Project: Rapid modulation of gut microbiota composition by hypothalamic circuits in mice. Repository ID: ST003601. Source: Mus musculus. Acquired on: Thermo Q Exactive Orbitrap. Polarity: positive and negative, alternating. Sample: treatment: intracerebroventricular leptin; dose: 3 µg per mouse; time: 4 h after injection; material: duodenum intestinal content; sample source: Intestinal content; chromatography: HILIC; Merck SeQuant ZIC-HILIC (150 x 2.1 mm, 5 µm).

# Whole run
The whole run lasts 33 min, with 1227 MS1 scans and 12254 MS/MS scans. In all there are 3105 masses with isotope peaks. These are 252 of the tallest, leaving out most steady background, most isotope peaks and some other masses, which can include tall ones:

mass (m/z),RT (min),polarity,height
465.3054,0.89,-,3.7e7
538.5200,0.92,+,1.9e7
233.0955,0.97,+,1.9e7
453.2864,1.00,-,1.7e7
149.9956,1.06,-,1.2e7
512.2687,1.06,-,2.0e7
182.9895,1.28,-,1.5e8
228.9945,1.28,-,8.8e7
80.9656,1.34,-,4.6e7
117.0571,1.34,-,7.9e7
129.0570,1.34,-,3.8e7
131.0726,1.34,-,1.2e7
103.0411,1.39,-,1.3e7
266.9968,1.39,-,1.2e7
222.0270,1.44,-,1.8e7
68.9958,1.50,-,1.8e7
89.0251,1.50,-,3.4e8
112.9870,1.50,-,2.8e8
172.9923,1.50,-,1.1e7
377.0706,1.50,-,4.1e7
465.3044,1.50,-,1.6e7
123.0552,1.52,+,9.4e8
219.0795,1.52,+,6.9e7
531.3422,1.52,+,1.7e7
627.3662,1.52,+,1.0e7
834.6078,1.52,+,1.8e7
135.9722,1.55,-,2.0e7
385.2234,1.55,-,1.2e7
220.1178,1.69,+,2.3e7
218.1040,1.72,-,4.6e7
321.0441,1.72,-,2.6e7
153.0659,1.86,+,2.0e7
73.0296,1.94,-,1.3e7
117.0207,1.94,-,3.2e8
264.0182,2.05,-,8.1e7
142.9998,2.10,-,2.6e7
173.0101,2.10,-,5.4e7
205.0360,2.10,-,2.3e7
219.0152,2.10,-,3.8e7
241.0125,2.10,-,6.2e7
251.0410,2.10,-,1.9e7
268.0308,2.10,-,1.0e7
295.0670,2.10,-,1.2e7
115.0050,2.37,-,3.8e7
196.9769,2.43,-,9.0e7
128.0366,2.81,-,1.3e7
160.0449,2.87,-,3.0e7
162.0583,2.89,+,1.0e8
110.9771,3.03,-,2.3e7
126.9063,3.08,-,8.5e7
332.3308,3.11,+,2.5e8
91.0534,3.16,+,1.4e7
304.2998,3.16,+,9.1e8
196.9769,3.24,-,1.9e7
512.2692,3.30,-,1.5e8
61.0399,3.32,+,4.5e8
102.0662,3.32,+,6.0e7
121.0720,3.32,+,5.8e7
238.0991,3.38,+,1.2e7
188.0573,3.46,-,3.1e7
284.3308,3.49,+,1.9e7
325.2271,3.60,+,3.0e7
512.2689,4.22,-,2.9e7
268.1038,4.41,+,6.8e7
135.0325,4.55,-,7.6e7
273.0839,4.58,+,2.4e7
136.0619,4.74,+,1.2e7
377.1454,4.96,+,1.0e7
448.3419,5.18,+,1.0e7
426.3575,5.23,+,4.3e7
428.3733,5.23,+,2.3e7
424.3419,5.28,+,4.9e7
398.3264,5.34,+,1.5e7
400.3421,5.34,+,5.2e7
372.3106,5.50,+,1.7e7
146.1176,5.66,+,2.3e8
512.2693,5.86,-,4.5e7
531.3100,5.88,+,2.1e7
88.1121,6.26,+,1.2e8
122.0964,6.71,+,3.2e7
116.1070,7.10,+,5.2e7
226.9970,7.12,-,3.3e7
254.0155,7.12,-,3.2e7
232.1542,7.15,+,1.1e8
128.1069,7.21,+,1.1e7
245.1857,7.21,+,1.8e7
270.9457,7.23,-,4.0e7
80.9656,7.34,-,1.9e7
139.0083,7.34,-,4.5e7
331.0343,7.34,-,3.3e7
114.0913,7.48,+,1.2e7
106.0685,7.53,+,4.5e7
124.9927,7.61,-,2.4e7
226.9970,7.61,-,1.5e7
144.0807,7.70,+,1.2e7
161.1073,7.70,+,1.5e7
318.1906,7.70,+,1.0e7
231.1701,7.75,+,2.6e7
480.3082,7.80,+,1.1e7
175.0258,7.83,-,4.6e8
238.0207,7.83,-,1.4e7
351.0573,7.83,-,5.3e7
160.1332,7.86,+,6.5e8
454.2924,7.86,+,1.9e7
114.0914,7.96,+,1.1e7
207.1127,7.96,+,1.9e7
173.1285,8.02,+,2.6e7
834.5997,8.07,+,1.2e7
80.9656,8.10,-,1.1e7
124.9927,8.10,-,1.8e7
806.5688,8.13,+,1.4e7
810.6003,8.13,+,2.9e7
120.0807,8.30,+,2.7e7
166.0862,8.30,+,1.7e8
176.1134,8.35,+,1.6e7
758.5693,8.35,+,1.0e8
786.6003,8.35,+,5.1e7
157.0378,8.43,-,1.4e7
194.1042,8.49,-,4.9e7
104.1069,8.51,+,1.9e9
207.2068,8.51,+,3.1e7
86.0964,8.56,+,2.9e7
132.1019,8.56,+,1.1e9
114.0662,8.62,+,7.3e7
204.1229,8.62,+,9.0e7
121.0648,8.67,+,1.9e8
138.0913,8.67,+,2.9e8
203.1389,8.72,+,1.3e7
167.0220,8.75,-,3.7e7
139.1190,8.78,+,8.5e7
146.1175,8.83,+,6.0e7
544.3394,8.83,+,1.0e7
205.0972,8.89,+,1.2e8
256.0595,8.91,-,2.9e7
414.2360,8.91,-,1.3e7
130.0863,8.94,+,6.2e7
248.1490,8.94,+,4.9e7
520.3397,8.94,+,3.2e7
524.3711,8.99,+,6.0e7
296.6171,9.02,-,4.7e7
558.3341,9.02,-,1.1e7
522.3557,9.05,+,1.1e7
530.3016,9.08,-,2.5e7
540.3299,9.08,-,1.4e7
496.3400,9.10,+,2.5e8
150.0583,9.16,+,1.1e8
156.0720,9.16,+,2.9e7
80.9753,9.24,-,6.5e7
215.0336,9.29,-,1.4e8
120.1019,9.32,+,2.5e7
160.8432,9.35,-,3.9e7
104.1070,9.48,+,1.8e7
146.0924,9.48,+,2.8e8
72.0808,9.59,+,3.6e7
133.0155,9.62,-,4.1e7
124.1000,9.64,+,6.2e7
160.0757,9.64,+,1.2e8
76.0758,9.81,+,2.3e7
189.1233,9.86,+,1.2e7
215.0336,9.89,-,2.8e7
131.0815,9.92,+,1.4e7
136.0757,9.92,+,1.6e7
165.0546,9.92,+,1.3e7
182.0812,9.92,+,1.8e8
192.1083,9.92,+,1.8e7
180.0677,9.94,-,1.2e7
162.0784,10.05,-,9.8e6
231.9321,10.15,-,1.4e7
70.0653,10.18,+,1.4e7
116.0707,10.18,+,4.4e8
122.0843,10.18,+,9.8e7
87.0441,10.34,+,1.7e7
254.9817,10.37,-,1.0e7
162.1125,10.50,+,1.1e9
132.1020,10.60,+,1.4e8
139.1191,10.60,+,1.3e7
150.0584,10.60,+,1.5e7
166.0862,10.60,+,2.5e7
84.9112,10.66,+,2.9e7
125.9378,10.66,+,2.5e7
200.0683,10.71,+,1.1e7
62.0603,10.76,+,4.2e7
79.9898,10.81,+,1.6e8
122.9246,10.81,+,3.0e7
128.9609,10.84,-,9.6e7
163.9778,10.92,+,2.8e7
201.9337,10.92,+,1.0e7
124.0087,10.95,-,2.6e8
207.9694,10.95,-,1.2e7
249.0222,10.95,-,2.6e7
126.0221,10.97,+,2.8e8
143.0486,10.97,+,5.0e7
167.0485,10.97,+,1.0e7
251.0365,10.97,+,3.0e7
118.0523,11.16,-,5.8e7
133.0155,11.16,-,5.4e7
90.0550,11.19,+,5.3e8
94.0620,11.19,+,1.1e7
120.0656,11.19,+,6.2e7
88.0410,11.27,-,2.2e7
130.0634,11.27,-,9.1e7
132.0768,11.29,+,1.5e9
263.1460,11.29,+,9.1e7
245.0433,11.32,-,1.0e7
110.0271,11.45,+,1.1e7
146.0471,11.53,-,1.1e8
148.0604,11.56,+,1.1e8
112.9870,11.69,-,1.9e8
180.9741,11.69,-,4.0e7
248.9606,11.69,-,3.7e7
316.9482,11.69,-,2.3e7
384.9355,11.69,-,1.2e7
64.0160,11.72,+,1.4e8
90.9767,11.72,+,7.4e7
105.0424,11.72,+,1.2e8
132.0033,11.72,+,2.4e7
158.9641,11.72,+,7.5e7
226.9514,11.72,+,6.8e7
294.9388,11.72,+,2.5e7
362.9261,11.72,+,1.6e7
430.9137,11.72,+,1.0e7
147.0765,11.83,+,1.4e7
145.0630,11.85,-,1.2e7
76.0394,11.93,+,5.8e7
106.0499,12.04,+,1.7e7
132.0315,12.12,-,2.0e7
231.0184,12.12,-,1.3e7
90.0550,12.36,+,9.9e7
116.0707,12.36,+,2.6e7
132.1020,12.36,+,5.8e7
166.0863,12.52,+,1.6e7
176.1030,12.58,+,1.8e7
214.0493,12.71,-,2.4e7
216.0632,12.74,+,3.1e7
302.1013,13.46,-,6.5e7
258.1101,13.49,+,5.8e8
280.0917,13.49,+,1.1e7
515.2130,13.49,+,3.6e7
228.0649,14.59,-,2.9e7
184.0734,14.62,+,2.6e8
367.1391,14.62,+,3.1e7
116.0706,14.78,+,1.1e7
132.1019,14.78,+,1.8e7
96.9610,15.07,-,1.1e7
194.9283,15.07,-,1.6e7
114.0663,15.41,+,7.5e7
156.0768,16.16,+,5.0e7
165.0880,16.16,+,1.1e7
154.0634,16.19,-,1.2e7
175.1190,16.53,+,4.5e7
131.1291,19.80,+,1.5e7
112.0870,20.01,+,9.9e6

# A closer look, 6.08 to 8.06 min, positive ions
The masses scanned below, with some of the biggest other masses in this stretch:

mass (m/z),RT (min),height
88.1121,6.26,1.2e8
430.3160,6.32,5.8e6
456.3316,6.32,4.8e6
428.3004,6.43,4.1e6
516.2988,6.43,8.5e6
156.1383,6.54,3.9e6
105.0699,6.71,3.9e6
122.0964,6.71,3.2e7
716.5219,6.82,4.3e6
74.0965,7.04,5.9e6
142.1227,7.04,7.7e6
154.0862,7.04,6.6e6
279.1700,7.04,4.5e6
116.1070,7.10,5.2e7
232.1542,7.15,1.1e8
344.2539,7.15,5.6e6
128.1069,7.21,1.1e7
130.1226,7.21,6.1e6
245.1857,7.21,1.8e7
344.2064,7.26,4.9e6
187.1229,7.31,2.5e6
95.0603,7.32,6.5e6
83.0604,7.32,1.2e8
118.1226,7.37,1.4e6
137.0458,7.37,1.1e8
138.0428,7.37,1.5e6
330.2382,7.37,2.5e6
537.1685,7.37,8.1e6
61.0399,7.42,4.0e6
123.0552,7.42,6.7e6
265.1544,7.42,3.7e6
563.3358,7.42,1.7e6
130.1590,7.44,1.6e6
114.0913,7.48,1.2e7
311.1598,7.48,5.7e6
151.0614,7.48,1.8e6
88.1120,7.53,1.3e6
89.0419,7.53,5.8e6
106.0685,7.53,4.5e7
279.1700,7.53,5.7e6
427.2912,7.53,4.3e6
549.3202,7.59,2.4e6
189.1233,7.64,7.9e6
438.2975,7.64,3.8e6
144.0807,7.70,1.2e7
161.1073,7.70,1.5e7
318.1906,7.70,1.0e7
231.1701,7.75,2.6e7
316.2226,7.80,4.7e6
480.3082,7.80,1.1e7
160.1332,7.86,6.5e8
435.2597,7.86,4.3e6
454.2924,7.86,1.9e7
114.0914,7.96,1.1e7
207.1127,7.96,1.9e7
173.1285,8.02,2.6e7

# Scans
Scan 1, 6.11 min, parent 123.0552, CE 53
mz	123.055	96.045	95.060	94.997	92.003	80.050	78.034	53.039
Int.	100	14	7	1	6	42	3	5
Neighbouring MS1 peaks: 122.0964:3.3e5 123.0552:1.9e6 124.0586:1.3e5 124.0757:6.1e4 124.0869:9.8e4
Likely Nicotinamide, NC(=O)c1cccnc1 or a close isomer (C6H6N2O, [M+H]+). Class: Pyridines and derivatives.
Peaks: 53.039 = C4H5+ (C2H2N2O lost); 78.034 = C5H4N+ (CH3NO lost); 80.050 = C5H6N+ (HNCO lost); 95.060 = C5H7N2+ (CO lost); 96.045 = C5H6NO+ (HCN lost); 123.055 = C6H7N2O+ precursor
Chance of each structure for C6H6N2O [M+H]+: Nicotinamide, NC(=O)c1cccnc1 0.45; not listed 0.55

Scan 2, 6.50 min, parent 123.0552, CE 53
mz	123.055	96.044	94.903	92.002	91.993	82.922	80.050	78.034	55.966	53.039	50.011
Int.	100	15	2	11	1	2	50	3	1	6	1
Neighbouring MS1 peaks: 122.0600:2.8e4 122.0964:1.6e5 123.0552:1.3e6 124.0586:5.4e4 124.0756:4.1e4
Likely Nicotinamide, NC(=O)c1cccnc1 (C6H6N2O, [M+H]+). Class: Pyridines and derivatives.
Peaks: 53.039 = C4H5+ (C2H2N2O lost); 78.034 = C5H4N+ (CH3NO lost); 80.050 = C5H6N+ (HNCO lost); 96.044 = C5H6NO+ (HCN lost); 123.055 = C6H7N2O+ precursor
Chance of each structure for C6H6N2O [M+H]+: Nicotinamide, NC(=O)c1cccnc1 0.88; Isonicotinamide, NC(=O)c1ccncc1 0.04; not listed 0.08

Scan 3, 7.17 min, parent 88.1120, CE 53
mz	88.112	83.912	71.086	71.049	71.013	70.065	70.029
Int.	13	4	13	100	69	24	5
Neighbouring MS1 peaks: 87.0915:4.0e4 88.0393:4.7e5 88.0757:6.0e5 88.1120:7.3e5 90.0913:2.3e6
Ion formula C5H14N+; adduct and structure open. Much of the strong signal is not assigned to this ion. The spectrum may be mixed.

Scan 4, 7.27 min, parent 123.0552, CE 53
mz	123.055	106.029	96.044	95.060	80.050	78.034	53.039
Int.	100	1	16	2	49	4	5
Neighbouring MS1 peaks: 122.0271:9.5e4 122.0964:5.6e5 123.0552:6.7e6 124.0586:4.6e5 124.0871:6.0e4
Nicotinamide, C6H6N2O, [M+H]+, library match (level 2). SMILES NC(=O)c1cccnc1 No standard was run, so an isomer is possible. Compound class: Organoheterocyclic compounds > Pyridines and derivatives.
Peaks: 53.039 = C4H5+ (C2H2N2O lost); 78.034 = C5H4N+ (CH3NO lost); 80.050 = C5H6N+ (HNCO lost); 96.044 = C5H6NO+ (HCN lost); 106.029 = C6H4NO+ (NH3 lost); 123.055 = C6H7N2O+ precursor

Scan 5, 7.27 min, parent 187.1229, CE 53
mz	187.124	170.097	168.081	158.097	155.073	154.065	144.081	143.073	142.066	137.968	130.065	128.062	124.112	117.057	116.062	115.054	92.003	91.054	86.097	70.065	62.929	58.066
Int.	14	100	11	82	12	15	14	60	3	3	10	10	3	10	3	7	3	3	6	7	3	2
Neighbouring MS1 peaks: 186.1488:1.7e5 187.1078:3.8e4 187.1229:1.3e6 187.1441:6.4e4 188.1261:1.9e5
Tentatively Tetrahydroharman, CC1NCCc2c1[nH]c1ccccc21 (C12H14N2, [M+H]+).
Peaks: 70.065 = C4H8N+ (C8H7N lost); 115.054 = C9H7+ (C3H8N2 lost); 117.057 = C8H7N+•; 130.065 = C9H8N+ (C3H7N lost); 143.073 = C10H9N+•; 144.081 = C10H10N+ (C2H5N lost); 155.073 = C11H9N+•; 158.097 = C11H12N+ (CH3N lost); 170.097 = C12H12N+ (NH3 lost); 187.124 = C12H15N2+ precursor
Chance of each structure for C12H14N2 [M+H]+: Tetrahydroharman, CC1NCCc2c1[nH]c1ccccc21 0.61; 1-methyl-2,3,4,5-tetrahydro-1H-pyrido[4,3-b]indole, CC1NCCc2[nH]c3ccccc3c21 0.06; not listed 0.33

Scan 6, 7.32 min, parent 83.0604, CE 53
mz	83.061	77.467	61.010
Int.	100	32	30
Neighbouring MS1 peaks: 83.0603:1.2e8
Ion formula C4H7N2+; adduct and structure open. This scan alone may not settle the call.

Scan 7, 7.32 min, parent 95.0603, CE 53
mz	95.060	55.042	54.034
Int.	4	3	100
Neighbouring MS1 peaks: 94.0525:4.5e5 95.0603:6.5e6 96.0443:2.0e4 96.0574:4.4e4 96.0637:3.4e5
Ion formula C5H7N2+; adduct and structure open.
Peaks: 54.034 = C3H4N+ (C2H3N lost); 95.060 = C5H7N2+ precursor

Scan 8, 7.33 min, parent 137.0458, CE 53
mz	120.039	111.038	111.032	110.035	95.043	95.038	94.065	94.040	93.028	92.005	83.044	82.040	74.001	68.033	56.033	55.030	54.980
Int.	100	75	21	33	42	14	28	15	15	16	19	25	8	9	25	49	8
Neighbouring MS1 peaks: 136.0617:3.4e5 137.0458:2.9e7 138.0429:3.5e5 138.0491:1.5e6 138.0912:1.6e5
Ion C5H5N4O+, likely [M+H]+ of C5H4N4O; structure open. Much of the strong signal is not assigned to this ion.

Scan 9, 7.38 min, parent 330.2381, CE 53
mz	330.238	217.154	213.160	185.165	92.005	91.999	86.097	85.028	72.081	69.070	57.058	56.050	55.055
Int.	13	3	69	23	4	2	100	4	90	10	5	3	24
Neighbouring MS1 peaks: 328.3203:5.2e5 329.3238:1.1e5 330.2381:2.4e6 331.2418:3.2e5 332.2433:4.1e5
Tentatively Val-Val-Ile, CCC(C)C(NC(=O)C(NC(=O)C(N)C(C)C)C(C)C)C(=O)O or a related isomer (C16H31N3O4, [M+H]+).
Peaks: 55.055 = C4H7+; 69.070 = C5H9+; 72.081 = C4H10N+; 85.028 = C4H5O2+; 86.097 = C5H12N+; 185.165 = C10H21N2O+ (C6H11NO3 lost); 213.160 = C11H21N2O2+ (C5H11NO2 lost); 330.238 = C16H32N3O4+ precursor
Chance of each structure for C16H31N3O4 [M+H]+: Val-Val-Ile, CCC(C)C(NC(=O)C(NC(=O)C(N)C(C)C)C(C)C)C(=O)O 0.21; Val-Ile-Val, CCC(C)C(NC(=O)C(N)C(C)C)C(=O)NC(C(=O)O)C(C)C 0.13; not listed 0.66

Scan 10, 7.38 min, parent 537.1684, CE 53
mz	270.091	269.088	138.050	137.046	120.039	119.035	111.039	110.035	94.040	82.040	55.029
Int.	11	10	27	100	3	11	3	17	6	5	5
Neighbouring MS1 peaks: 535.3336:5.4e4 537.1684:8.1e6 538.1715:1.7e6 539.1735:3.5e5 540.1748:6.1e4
Ion formula C20H25N8O10+; adduct and structure open. Class: Purine nucleosides.
Peaks: 55.029 = C2H3N2+; 82.040 = C3H4N3+; 94.040 = C4H4N3+; 110.035 = C4H4N3O+; 119.035 = C5H3N4+; 137.046 = C5H5N4O+; 269.088 = C10H13N4O5+

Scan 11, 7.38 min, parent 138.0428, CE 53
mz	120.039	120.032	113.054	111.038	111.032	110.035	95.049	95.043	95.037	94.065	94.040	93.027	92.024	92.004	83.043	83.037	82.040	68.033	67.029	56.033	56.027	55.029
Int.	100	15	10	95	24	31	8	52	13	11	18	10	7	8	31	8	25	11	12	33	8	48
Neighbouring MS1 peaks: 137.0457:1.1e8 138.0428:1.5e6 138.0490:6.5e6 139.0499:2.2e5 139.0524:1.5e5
By mass alone: 110.035 C4H4N3O+, 94.040 C4H4N3+, 92.024 C4H2N3+, 82.040 C3H4N3+, 67.029 C3H3N2+, 55.029 C2H3N2+. Formula: undetermined. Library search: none. The spectrum may be mixed.

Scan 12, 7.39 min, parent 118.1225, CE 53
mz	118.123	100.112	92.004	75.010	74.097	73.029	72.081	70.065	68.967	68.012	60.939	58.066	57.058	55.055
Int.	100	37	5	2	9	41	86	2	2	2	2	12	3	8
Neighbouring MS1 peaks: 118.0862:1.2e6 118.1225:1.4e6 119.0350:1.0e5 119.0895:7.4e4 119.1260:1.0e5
Tentatively N,N-Diethylethanolamine, CCN(CC)CCO (C6H15NO, [M+H]+).
Peaks: 55.055 = C4H7+; 58.066 = C3H8N+ (C3H8O lost); 72.081 = C4H10N+ (C2H6O lost); 74.097 = C4H12N+ (C2H4O lost); 100.112 = C6H14N+ (H2O lost); 118.123 = C6H16NO+ precursor
Chance of each structure for C6H15NO [M+H]+: N,N-Diethylethanolamine, CCN(CC)CCO 0.62; not listed 0.38

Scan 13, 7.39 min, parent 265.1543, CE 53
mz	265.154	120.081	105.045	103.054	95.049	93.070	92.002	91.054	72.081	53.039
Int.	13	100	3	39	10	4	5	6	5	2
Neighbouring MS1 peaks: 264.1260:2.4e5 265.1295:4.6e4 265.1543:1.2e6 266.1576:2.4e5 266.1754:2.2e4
Likely Phenylalanylvaline, CC(C)C(NC(=O)C(N)Cc1ccccc1)C(=O)O or a close isomer (C14H20N2O3, [M+H]+). Class: Carboxylic acids and derivatives.
Peaks: 72.081 = C4H10N+ (C10H11NO3 lost); 91.054 = C7H7+ (C7H14N2O3 lost); 95.049 = C6H7O+ (C8H14N2O2 lost); 103.054 = C8H7+ (C6H14N2O3 lost); 120.081 = C8H10N+ (C6H11NO3 lost); 265.154 = C14H21N2O3+ precursor

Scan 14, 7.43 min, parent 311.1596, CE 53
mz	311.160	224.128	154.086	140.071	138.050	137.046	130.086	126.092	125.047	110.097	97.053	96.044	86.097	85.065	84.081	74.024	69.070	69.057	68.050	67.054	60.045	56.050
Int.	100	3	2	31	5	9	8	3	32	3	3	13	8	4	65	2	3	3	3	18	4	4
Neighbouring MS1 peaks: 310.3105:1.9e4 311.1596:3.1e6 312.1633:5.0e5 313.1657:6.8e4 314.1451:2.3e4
Ion C15H23N2O5+, likely [M+H]+ of C15H22N2O5; structure open. Class: Carboxylic acids and derivatives. This scan alone may not settle the call.
Peaks: 56.050 = C3H6N+; 60.045 = C2H6NO+; 67.054 = C5H7+; 68.050 = C4H6N+; 84.081 = C5H10N+; 85.065 = C5H9O+; 86.097 = C5H12N+; 96.044 = C5H6NO+; 110.097 = C7H12N+; 125.047 = C6H7NO2+•; 126.092 = C7H12NO+ (C8H11NO4 lost); 130.086 = C6H12NO2+ (C9H11NO3 lost); 140.071 = C7H10NO2+ (C8H13NO3 lost); 224.128 = C12H18NO3+ (C3H5NO2 lost); 311.160 = C15H23N2O5+ precursor

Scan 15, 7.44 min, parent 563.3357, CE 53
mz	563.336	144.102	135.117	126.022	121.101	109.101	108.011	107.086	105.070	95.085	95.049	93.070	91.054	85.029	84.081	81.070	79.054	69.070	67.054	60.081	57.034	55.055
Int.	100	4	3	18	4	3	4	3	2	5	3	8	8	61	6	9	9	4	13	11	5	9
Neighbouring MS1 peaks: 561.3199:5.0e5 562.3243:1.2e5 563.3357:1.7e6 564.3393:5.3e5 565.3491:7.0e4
Ion formula C27H51N2O8S+; adduct and structure open. This scan alone may not settle the call.
Peaks: 55.055 = C4H7+; 57.034 = C3H5O+; 60.081 = C3H10N+; 67.054 = C5H7+; 69.070 = C5H9+; 79.054 = C6H7+; 81.070 = C6H9+; 84.081 = C5H10N+; 85.029 = C4H5O2+; 91.054 = C7H7+; 93.070 = C7H9+; 95.049 = C6H7O+; 95.085 = C7H11+; 107.086 = C8H11+; 108.011 = C2H6NO2S+; 109.101 = C8H13+; 121.101 = C9H13+; 126.022 = C2H8NO3S+; 135.117 = C10H15+; 144.102 = C7H14NO2+; 563.336 = C27H51N2O8S+ precursor

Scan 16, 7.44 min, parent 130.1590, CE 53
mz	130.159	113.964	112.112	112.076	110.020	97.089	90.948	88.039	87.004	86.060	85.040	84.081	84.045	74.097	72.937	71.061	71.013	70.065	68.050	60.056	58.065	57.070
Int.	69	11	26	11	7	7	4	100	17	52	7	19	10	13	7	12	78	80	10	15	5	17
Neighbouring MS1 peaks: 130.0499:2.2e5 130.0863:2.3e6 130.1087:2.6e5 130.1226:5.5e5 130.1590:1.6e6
Ion formula C8H20N+; adduct and structure open. Much of the strong signal is not assigned to this ion. The spectrum may be mixed.

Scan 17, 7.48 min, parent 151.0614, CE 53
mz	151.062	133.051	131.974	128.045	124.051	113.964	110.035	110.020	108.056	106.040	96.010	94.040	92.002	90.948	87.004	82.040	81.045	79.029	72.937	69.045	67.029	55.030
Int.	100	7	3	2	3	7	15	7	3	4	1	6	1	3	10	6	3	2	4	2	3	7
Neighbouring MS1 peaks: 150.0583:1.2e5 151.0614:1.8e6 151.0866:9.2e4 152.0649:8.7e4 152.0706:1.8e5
Ion formula C6H7N4O+; adduct and structure open. Class: Imidazopyrimidines.
Peaks: 55.030 = C2H3N2+ (C4H4N2O lost); 67.029 = C3H3N2+ (C3H4N2O lost); 69.045 = C3H5N2+ (C3H2N2O lost); 79.029 = C4H3N2+ (C2H4N2O lost); 81.045 = C4H5N2+ (C2H2N2O lost); 82.040 = C3H4N3+ (C3H3NO lost); 94.040 = C4H4N3+ (C2H3NO lost); 106.040 = C5H4N3+ (CH3NO lost); 108.056 = C5H6N3+ (HNCO lost); 110.035 = C4H4N3O+ (C2H3N lost); 124.051 = C5H6N3O+ (HCN lost); 133.051 = C6H5N4+ (H2O lost); 151.062 = C6H7N4O+ precursor

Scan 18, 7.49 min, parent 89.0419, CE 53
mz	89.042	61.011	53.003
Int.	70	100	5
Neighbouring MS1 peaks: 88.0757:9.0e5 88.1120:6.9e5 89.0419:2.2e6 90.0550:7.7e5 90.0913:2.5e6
Ion C4H9S+, likely [M+H]+ of C4H8S; structure open.
Peaks: 61.011 = C2H5S+ (C2H4 lost); 89.042 = C4H9S+ precursor
Chance of each structure for C4H8S [M+H]+: Tetrahydrothiophene, C1CCSC1 0.40; CS12CC1C2 0.04; but-2-ene-2-thiol, CC=C(C)S 0.03; 1-(methylthio)prop-1-ene, CC=CSC 0.03; not listed 0.50

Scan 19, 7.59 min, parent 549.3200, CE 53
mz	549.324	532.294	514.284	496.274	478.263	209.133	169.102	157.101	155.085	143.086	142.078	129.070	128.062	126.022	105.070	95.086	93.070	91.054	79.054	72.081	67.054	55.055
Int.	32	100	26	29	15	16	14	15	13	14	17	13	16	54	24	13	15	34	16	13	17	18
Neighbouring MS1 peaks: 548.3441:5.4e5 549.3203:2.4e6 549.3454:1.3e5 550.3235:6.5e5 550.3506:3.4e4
Ion formula probably C26H49N2O8S+. This spectrum alone may not be enough to confirm it.
Peaks: 55.055 = C4H7+; 67.054 = C5H7+; 72.081 = C4H10N+; 79.054 = C6H7+; 91.054 = C7H7+; 93.070 = C7H9+; 95.086 = C7H11+; 105.070 = C8H9+; 126.022 = C2H8NO3S+; 128.062 = C10H8+•; 129.070 = C10H9+; 142.078 = C11H10+•; 143.086 = C11H11+; 155.085 = C12H11+; 157.101 = C12H13+; 169.102 = C13H13+; 478.263 = C26H40NO5S+; 496.274 = C26H42NO6S+ (2 H2O + NH3 lost); 514.284 = C26H44NO7S+ (H2O + NH3 lost); 532.294 = C26H46NO8S+ (NH3 lost); 549.324 = C26H49N2O8S+ precursor

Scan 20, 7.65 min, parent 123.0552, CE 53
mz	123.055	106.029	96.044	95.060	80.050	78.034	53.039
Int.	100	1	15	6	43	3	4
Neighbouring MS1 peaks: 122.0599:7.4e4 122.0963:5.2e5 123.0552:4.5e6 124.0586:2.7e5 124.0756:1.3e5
[M+H]+, C6H6N2O, NC(=O)c1cccnc1, Nicotinamide [level 2]. Compound class: Organoheterocyclic compounds / Pyridines and derivatives.
Peaks: 53.039 = C4H5+ (C2H2N2O lost); 78.034 = C5H4N+ (CH3NO lost); 80.050 = C5H6N+ (HNCO lost); 96.044 = C5H6NO+ (HCN lost); 106.029 = C6H4NO+ (NH3 lost); 123.055 = C6H7N2O+ precursor

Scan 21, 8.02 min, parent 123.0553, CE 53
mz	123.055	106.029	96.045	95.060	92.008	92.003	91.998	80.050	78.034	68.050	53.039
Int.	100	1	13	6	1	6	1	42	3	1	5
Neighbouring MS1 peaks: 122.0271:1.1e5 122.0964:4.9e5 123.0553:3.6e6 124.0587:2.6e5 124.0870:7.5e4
C6H6N2O, seen as [M+H]+. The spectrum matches Nicotinamide, NC(=O)c1cccnc1 (MSI level 2). (Pyridines and derivatives).
Peaks: 53.039 = C4H5+ (C2H2N2O lost); 68.050 = C4H6N+ (C2HNO lost); 78.034 = C5H4N+ (CH3NO lost); 80.050 = C5H6N+ (HNCO lost); 96.045 = C5H6NO+ (HCN lost); 106.029 = C6H4NO+ (NH3 lost); 123.055 = C6H7N2O+ precursor

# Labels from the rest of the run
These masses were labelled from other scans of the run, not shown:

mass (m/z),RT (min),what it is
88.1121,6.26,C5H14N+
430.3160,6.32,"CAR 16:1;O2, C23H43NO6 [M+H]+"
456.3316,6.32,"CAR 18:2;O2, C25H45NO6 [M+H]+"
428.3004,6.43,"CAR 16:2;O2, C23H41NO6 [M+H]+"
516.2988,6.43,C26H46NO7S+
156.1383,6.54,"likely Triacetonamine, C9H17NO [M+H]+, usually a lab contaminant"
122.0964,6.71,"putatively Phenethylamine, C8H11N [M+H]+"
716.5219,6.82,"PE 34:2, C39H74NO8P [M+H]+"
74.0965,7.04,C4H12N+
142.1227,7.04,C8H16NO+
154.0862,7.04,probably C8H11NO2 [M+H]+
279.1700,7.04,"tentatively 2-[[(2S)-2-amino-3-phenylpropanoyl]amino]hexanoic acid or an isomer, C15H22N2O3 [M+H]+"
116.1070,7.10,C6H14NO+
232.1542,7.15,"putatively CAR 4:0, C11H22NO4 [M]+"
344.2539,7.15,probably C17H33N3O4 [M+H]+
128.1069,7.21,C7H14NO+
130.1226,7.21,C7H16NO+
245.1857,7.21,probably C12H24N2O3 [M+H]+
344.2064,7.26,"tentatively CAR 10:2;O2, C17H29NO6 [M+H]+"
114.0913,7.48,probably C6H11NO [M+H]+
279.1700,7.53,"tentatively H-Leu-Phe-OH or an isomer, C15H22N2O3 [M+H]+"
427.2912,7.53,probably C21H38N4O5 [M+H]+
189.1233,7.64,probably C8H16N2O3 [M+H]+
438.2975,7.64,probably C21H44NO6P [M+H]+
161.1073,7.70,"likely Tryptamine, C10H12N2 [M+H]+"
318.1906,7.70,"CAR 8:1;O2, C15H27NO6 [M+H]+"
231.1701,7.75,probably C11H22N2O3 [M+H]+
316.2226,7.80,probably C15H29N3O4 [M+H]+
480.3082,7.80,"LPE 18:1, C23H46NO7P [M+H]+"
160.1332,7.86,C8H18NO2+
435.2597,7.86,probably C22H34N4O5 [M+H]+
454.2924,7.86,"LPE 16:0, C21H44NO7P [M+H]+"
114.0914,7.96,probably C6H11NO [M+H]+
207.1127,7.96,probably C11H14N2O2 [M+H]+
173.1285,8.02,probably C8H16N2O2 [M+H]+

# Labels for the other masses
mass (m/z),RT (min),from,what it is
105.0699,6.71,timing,probably [M+H-NH3]+ of the molecule that gives 122.0964 (putatively Phenethylamine)
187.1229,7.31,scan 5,"tentatively Tetrahydroharman, C12H14N2 [M+H]+"
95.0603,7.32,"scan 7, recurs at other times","C5H7N2+ (perhaps background, or a peak's tail)"
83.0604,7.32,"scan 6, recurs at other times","probably C4H7N2+ (perhaps background, or a peak's tail)"
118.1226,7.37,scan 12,"tentatively N,N-Diethylethanolamine, C6H15NO [M+H]+, usually a lab contaminant"
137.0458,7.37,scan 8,probably C5H4N4O [M+H]+ (the spectrum may be mixed)
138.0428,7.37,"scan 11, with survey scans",probably an isotope peak of 137.0458
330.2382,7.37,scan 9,"tentatively Val-Val-Ile or an isomer, C16H31N3O4 [M+H]+"
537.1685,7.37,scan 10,C20H25N8O10+
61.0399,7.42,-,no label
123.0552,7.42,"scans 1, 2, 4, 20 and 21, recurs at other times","likely Nicotinamide or an isomer, C6H6N2O [M+H]+ (perhaps background, or a peak's tail)"
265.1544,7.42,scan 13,"likely Phenylalanylvaline or an isomer, C14H20N2O3 [M+H]+"
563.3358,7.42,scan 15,probably C27H51N2O8S+
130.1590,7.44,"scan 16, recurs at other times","probably C8H20N+ (the spectrum may be mixed) (perhaps background, or a peak's tail)"
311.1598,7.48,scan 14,probably C15H22N2O5 [M+H]+
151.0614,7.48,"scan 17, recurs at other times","C6H7N4O+ (perhaps background, or a peak's tail)"
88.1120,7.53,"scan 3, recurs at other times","probably C5H14N+ (the spectrum may be mixed) (perhaps background, or a peak's tail)"
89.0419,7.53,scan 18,probably C4H8S [M+H]+
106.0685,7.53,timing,probably [M+NH4]+ of the molecule that gives 89.0419 (C4H8S)
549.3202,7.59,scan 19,tentatively C26H49N2O8S+
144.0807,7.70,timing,probably [M+H-NH3]+ of the molecule that gives 161.1073 (likely Tryptamine)

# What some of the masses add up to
- At 6.71 min, 2 masses probably come from one molecule, putatively Phenethylamine (C8H11N): 122.0964 [M+H]+ and 105.0699 [M+H-NH3]+.
- At 7.53 min, 2 masses probably come from one molecule, C4H8S: 89.0419 [M+H]+ and 106.0685 [M+NH4]+.
- At 7.70 min, 2 masses probably come from one molecule, likely Tryptamine (C10H12N2): 161.1073 [M+H]+ and 144.0807 [M+H-NH3]+.